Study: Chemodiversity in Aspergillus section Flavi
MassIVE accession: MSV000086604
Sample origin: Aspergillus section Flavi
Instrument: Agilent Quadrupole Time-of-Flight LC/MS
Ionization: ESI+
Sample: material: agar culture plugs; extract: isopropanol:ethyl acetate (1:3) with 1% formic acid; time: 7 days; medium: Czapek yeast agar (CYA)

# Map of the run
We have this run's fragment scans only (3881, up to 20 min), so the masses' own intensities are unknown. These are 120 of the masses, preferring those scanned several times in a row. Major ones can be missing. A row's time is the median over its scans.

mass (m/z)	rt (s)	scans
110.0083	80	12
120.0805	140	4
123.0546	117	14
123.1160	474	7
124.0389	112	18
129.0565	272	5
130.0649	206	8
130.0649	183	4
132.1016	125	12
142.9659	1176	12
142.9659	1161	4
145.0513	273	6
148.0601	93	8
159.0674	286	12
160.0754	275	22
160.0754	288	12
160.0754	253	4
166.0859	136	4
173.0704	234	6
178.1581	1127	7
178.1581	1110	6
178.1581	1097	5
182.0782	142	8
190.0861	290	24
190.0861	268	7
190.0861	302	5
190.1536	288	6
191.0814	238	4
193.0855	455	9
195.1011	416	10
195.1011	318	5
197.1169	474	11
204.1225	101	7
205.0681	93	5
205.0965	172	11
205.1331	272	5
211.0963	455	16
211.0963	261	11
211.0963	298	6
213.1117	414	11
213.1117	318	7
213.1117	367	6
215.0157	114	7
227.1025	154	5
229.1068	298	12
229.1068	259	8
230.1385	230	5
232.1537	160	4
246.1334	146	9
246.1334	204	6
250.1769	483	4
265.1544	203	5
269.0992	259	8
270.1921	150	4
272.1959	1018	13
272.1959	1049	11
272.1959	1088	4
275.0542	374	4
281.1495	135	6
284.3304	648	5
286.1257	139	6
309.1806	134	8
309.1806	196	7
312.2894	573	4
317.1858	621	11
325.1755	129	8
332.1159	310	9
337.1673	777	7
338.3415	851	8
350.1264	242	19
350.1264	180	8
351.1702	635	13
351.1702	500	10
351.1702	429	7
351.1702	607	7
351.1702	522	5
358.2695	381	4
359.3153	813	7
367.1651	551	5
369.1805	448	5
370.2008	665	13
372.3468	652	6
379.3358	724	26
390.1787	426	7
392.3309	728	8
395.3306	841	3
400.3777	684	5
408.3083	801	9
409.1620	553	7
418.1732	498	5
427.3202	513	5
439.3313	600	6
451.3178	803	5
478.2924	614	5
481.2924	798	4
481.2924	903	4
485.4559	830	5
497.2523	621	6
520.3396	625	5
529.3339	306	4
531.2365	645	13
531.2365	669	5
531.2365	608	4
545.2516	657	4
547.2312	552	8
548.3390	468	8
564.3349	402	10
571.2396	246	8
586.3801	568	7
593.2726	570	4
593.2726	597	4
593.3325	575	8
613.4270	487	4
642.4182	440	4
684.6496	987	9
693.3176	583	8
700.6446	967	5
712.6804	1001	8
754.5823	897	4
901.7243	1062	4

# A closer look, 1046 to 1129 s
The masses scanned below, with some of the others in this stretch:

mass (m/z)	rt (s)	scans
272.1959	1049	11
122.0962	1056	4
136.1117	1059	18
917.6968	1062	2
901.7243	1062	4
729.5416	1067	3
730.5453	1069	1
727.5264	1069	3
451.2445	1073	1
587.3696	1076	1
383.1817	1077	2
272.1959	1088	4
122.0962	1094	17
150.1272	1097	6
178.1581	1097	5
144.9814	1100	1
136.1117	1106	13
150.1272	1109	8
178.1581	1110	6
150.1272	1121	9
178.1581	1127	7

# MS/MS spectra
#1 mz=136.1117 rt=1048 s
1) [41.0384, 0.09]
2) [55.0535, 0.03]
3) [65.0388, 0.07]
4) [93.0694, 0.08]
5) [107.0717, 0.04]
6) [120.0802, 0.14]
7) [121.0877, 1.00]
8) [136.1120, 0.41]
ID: Ion formula C9H14N+; adduct and structure open.
Peak assignments: 136.1120 = precursor; 121.0877 = C8H11N+•; 120.0802 = C8H10N+; 93.0694 = C7H9+; 65.0388 = C5H5+; 41.0384 = C3H5+

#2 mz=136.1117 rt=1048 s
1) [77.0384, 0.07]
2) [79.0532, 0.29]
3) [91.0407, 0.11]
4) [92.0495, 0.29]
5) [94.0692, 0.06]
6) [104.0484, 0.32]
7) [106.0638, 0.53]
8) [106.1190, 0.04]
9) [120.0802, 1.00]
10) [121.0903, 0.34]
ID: Ion formula C9H14N+; adduct and structure open.
Peak assignments: 120.0802 = C8H10N+; 106.0638 = C7H8N+; 92.0495 = C6H6N+; 79.0532 = C6H7+; 77.0384 = C6H5+

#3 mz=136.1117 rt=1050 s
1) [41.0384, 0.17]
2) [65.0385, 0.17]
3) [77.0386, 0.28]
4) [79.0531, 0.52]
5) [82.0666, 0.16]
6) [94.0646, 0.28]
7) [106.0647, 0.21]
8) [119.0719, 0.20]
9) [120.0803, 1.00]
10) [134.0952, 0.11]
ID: Ion formula C9H14N+; adduct and structure open.
Peak assignments: 120.0803 = C8H10N+; 106.0647 = C7H8N+; 94.0646 = C6H8N+; 79.0531 = C6H7+; 77.0386 = C6H5+; 65.0385 = C5H5+; 41.0384 = C3H5+

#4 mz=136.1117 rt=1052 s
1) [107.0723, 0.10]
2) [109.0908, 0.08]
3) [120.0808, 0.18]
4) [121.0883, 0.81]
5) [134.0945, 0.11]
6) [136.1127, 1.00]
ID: Ion formula C9H14N+; adduct and structure open.
Peak assignments: 136.1127 = precursor; 121.0883 = C8H11N+•; 120.0808 = C8H10N+; 107.0723 = C7H9N+•

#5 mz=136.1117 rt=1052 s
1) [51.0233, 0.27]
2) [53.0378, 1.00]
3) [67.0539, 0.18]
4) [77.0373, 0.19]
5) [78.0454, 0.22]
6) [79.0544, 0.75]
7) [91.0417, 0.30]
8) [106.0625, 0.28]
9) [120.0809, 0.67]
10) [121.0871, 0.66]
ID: Ion formula C9H14N+; adduct and structure open.
Peak assignments: 120.0809 = C8H10N+; 79.0544 = C6H7+; 78.0454 = C6H6+•; 77.0373 = C6H5+; 67.0539 = C5H7+; 53.0378 = C4H5+; 51.0233 = C4H3+

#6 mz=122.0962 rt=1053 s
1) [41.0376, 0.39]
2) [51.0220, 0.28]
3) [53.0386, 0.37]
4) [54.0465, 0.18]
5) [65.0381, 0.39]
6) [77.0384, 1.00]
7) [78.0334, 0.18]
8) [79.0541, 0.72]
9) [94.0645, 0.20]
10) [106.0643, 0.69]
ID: Likely formula C8H11N ([M+H]+, ion C8H12N+). Class: Pyridines and derivatives.
Peak assignments: 106.0643 = C7H8N+; 94.0645 = C6H8N+; 79.0541 = C6H7+; 78.0334 = C5H4N+; 77.0384 = C6H5+; 65.0381 = C5H5+; 53.0386 = C4H5+; 51.0220 = C4H3+; 41.0376 = C3H5+
Candidates for C8H11N [M+H]+, with the chance of each: 2,4,6-Trimethylpyridine, Cc1cc(C)nc(C)c1, p=0.28; 2,3,6-trimethylpyridine, Cc1ccc(C)c(C)n1, p=0.06; 2,3,5-Trimethylpyridine, Cc1cnc(C)c(C)c1, p=0.04; other, p=0.62

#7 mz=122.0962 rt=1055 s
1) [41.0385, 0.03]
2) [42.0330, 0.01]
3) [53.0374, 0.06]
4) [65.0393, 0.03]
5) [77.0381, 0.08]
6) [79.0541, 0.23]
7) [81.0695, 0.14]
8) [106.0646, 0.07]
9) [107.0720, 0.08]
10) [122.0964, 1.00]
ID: Ion formula C8H12N+; adduct and structure open. Class: Pyridines and derivatives.
Peak assignments: 122.0964 = precursor; 107.0720 = C7H9N+•; 106.0646 = C7H8N+; 81.0695 = C6H9+; 79.0541 = C6H7+; 77.0381 = C6H5+; 65.0393 = C5H5+; 53.0374 = C4H5+; 42.0330 = C2H4N+; 41.0385 = C3H5+

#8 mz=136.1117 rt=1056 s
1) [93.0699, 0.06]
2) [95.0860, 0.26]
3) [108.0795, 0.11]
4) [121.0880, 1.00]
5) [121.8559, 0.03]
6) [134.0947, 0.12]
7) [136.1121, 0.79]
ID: Ion formula C9H14N+; adduct and structure open.
Peak assignments: 136.1121 = precursor; 121.0880 = C8H11N+•; 108.0795 = C7H10N+; 95.0860 = C7H11+; 93.0699 = C7H9+

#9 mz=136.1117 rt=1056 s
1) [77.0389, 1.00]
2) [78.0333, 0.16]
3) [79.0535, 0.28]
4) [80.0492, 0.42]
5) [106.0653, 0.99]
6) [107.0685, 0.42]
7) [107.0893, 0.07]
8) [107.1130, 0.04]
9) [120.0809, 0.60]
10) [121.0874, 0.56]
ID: Ion formula C9H14N+; adduct and structure open.
Peak assignments: 121.0874 = C8H11N+•; 120.0809 = C8H10N+; 106.0653 = C7H8N+; 80.0492 = C5H6N+; 79.0535 = C6H7+; 78.0333 = C5H4N+; 77.0389 = C6H5+

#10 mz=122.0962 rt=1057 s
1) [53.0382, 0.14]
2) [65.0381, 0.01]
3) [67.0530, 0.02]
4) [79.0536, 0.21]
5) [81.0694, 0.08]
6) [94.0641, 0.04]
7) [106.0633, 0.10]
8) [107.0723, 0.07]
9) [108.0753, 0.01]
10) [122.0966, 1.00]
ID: Ion formula C8H12N+; adduct and structure open. Class: Pyridines and derivatives.
Peak assignments: 122.0966 = precursor; 107.0723 = C7H9N+•; 94.0641 = C6H8N+; 81.0694 = C6H9+; 79.0536 = C6H7+; 67.0530 = C5H7+; 53.0382 = C4H5+

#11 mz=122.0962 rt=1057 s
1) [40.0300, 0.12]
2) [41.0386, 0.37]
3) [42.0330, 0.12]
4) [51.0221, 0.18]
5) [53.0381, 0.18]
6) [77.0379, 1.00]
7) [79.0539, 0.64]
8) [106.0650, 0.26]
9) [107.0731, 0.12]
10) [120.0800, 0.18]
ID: Likely formula C8H11N ([M+H]+, ion C8H12N+). Class: Pyridines and derivatives.
Peak assignments: 107.0731 = C7H9N+•; 106.0650 = C7H8N+; 79.0539 = C6H7+; 77.0379 = C6H5+; 53.0381 = C4H5+; 51.0221 = C4H3+; 42.0330 = C2H4N+; 41.0386 = C3H5+
Candidates for C8H11N [M+H]+, with the chance of each: 2,4,6-Trimethylpyridine, Cc1cc(C)nc(C)c1, p=0.28; 2,3,6-trimethylpyridine, Cc1ccc(C)c(C)n1, p=0.06; 2,3,5-Trimethylpyridine, Cc1cnc(C)c(C)c1, p=0.04; other, p=0.62

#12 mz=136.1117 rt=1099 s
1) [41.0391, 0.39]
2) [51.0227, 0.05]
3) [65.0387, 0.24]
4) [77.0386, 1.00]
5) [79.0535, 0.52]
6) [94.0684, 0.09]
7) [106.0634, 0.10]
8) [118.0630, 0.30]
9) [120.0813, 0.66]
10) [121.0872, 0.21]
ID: Ion formula C9H14N+; adduct and structure open.
Peak assignments: 120.0813 = C8H10N+; 79.0535 = C6H7+; 77.0386 = C6H5+; 65.0387 = C5H5+; 51.0227 = C4H3+; 41.0391 = C3H5+

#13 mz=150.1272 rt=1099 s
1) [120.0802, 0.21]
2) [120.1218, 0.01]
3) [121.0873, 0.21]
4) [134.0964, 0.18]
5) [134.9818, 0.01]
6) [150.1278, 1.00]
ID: Ion formula C10H16N+; adduct and structure open.
Peak assignments: 150.1278 = precursor; 134.0964 = C9H12N+; 121.0873 = C8H11N+•; 120.0802 = C8H10N+

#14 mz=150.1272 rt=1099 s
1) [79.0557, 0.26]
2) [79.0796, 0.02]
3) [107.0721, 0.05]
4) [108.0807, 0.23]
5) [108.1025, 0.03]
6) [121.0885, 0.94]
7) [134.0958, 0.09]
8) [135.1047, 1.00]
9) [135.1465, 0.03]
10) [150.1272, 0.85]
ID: Ion formula C10H16N+; adduct and structure open.
Peak assignments: 150.1272 = precursor; 135.1047 = C9H13N+•; 134.0958 = C9H12N+; 121.0885 = C8H11N+•; 108.0807 = C7H10N+

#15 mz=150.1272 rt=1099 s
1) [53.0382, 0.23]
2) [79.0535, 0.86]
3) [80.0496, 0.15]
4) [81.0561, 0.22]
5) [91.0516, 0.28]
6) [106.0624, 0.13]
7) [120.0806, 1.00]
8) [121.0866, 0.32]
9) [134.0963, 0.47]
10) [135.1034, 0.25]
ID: Ion formula C10H16N+; adduct and structure open.
Peak assignments: 135.1034 = C9H13N+•; 134.0963 = C9H12N+; 120.0806 = C8H10N+; 80.0496 = C5H6N+; 79.0535 = C6H7+; 53.0382 = C4H5+

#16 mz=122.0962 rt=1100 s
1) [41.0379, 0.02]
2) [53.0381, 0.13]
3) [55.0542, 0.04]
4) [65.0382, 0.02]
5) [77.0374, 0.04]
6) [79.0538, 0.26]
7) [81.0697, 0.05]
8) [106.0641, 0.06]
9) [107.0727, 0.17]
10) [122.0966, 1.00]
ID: Likely formula C8H11N ([M+H]+, ion C8H12N+). Class: Pyridines and derivatives.
Peak assignments: 122.0966 = precursor; 107.0727 = C7H9N+•; 106.0641 = C7H8N+; 81.0697 = C6H9+; 79.0538 = C6H7+; 77.0374 = C6H5+; 65.0382 = C5H5+; 55.0542 = C4H7+; 53.0381 = C4H5+; 41.0379 = C3H5+
Candidates for C8H11N [M+H]+, with the chance of each: 2,4,6-Trimethylpyridine, Cc1cc(C)nc(C)c1, p=0.48; 2,3,6-trimethylpyridine, Cc1ccc(C)c(C)n1, p=0.06; other, p=0.46

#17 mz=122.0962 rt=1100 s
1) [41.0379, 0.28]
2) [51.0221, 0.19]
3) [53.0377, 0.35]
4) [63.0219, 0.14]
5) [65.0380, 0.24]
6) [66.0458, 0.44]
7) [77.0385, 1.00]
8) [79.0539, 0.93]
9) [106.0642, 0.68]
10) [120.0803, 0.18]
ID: Likely formula C8H11N ([M+H]+, ion C8H12N+). Class: Pyridines and derivatives.
Peak assignments: 106.0642 = C7H8N+; 79.0539 = C6H7+; 77.0385 = C6H5+; 65.0380 = C5H5+; 63.0219 = C5H3+; 53.0377 = C4H5+; 51.0221 = C4H3+; 41.0379 = C3H5+
Candidates for C8H11N [M+H]+, with the chance of each: 2,4,6-Trimethylpyridine, Cc1cc(C)nc(C)c1, p=0.28; 2,3,6-trimethylpyridine, Cc1ccc(C)c(C)n1, p=0.06; 2,3,5-Trimethylpyridine, Cc1cnc(C)c(C)c1, p=0.04; other, p=0.62

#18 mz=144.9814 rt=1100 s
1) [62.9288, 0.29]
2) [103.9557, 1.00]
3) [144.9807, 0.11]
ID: Likely inorganic or metal-containing ion.

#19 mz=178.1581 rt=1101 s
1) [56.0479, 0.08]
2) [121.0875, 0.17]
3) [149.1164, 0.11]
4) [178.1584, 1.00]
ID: Ion formula C12H20N+; adduct and structure open. This scan alone may not settle the call.

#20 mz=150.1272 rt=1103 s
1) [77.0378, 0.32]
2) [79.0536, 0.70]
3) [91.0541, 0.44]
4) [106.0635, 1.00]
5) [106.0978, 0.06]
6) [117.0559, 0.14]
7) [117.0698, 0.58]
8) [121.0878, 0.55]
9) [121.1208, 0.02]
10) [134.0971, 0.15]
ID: Ion formula C10H16N+; adduct and structure open. Class: Benzene and substituted derivatives.
Peak assignments: 134.0971 = C9H12N+; 121.0878 = C8H11N+•; 91.0541 = C7H7+; 79.0536 = C6H7+; 77.0378 = C6H5+

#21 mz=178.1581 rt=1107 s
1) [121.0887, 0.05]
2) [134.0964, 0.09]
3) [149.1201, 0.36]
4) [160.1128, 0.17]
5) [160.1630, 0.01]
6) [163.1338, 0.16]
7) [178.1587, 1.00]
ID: Likely formula C12H19N ([M+H]+, ion C12H20N+).
Peak assignments: 178.1587 = precursor; 149.1201 = C10H15N+•; 134.0964 = C9H12N+; 121.0887 = C8H11N+•
Candidates for C12H19N [M+H]+, with the chance of each: N,N,4-triethylaniline, CCc1ccc(N(CC)CC)cc1, p=0.06; 4-methyl-2,6-dipropylpyridine, CCCc1cc(C)cc(CCC)n1, p=0.04; other, p=0.90

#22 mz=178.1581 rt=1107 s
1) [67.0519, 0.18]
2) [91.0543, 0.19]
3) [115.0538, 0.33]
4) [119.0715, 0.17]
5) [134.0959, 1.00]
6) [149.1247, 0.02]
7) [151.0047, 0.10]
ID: Ion formula C12H20N+; adduct and structure open. This scan alone may not settle the call.
Peak assignments: 134.0959 = C9H12N+; 91.0543 = C7H7+

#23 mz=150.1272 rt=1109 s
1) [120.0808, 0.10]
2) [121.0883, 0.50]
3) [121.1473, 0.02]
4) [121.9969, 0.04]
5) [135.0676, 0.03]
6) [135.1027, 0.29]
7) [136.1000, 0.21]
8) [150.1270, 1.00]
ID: Ion formula C10H16N+; adduct and structure open. This scan alone may not settle the call.
Peak assignments: 150.1270 = precursor; 121.0883 = C8H11N+•; 120.0808 = C8H10N+

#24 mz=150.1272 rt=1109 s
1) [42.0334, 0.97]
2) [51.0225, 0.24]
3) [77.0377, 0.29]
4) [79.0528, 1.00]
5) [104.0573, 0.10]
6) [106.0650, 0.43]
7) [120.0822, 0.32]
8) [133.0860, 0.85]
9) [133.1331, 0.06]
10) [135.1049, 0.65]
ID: Ion formula C10H16N+; adduct and structure open. This scan alone may not settle the call.
Peak assignments: 135.1049 = C9H13N+•; 106.0650 = C7H8N+; 77.0377 = C6H5+; 51.0225 = C4H3+; 42.0334 = C2H4N+

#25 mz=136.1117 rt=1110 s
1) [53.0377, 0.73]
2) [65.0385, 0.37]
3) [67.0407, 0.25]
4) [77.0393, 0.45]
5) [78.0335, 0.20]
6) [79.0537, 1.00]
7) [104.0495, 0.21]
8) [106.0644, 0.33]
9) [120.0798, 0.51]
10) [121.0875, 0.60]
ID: Ion formula C9H14N+; adduct and structure open. This scan alone may not settle the call.
Peak assignments: 121.0875 = C8H11N+•; 120.0798 = C8H10N+; 106.0644 = C7H8N+; 79.0537 = C6H7+; 78.0335 = C5H4N+; 77.0393 = C6H5+; 65.0385 = C5H5+; 53.0377 = C4H5+

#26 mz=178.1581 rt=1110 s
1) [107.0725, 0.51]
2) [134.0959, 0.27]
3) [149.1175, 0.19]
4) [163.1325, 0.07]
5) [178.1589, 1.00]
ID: Likely formula C12H19N ([M+H]+, ion C12H20N+).
Peak assignments: 178.1589 = precursor; 134.0959 = C9H12N+; 107.0725 = C7H9N+•

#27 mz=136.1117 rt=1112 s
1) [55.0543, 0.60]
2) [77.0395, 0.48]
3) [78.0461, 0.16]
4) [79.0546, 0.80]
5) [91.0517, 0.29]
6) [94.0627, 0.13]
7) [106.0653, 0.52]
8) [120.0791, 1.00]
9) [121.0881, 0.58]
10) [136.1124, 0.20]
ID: Ion formula C9H14N+; adduct and structure open.
Peak assignments: 136.1124 = precursor; 121.0881 = C8H11N+•; 106.0653 = C7H8N+; 79.0546 = C6H7+; 78.0461 = C6H6+•; 77.0395 = C6H5+; 55.0543 = C4H7+

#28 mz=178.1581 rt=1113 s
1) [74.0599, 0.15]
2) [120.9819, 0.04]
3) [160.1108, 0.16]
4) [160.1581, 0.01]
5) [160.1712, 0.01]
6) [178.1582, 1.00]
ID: Tentative composition C12H20N+. This scan alone may not settle the call.

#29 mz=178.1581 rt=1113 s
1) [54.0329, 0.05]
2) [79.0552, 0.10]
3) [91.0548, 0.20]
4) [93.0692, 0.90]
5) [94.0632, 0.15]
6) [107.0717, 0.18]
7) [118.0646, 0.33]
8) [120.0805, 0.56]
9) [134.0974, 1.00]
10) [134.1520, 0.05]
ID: Likely formula C12H19N ([M+H]+, ion C12H20N+).
Peak assignments: 120.0805 = C8H10N+; 107.0717 = C7H9N+•; 93.0692 = C7H9+; 91.0548 = C7H7+; 54.0329 = C3H4N+
Candidates for C12H19N [M+H]+, with the chance of each: [2,6-di(propan-2-yl)cyclohexa-2,5-dien-1-ylidene]azanide, CC(C)C1=CCC=C(C(C)C)C1=N, p=0.12; other, p=0.88

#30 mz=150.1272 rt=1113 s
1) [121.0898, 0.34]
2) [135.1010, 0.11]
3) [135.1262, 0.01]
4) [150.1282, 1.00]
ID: Ion formula C10H16N+; adduct and structure open. This scan alone may not settle the call.

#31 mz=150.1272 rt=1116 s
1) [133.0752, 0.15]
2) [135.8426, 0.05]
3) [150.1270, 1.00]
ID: Tentative composition C10H16N+. This scan alone may not settle the call.

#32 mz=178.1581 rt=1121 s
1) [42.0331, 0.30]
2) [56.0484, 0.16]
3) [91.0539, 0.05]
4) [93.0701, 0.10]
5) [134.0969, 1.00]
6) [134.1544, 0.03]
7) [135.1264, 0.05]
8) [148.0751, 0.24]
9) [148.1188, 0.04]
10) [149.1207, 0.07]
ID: Likely formula C12H19N ([M+H]+, ion C12H20N+).
Peak assignments: 134.0969 = C9H12N+; 93.0701 = C7H9+; 91.0539 = C7H7+; 56.0484 = C3H6N+; 42.0331 = C2H4N+

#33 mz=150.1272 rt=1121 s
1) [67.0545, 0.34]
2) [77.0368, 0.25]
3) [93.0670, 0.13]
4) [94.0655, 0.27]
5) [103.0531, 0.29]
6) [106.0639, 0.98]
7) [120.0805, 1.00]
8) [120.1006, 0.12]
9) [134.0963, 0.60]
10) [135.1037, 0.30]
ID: Ion formula C10H16N+; adduct and structure open. This scan alone may not settle the call.
Peak assignments: 135.1037 = C9H13N+•; 134.0963 = C9H12N+; 120.0805 = C8H10N+; 106.0639 = C7H8N+; 94.0655 = C6H8N+; 67.0545 = C5H7+

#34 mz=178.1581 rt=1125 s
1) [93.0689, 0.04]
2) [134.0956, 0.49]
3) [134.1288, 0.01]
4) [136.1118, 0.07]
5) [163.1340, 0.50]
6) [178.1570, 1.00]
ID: Neutral losses: C3H6 to 136.1118. Fragments with one fitting formula: 136.1118 C9H14N+, 134.0956 C9H12N+.

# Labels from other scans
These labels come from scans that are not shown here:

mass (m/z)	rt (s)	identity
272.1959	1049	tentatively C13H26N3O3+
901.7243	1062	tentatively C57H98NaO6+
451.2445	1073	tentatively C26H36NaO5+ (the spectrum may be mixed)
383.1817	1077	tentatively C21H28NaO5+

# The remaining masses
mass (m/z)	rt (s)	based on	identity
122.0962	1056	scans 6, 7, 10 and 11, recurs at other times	probably C8H11N [M+H]+ (perhaps background, or a peak's tail)
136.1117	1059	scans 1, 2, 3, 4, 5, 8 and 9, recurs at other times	C9H14N+ (perhaps background, or a peak's tail)
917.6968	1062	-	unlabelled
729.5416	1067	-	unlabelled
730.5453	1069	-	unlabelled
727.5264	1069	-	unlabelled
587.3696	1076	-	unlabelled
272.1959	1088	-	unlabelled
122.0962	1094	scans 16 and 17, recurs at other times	probably C8H11N [M+H]+ (perhaps background, or a peak's tail)
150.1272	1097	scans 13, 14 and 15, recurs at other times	C10H16N+ (perhaps background, or a peak's tail)
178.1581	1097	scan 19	probably C12H20N+
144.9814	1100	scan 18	probably an inorganic or metal-containing ion
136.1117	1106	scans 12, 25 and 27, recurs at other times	C9H14N+ (perhaps background, or a peak's tail)
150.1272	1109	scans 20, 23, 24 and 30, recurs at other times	C10H16N+ (perhaps background, or a peak's tail)
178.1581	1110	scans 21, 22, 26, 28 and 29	probably C12H19N [M+H]+
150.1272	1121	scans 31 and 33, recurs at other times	tentatively C10H16N+ (perhaps background, or a peak's tail)
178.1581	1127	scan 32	probably C12H19N [M+H]+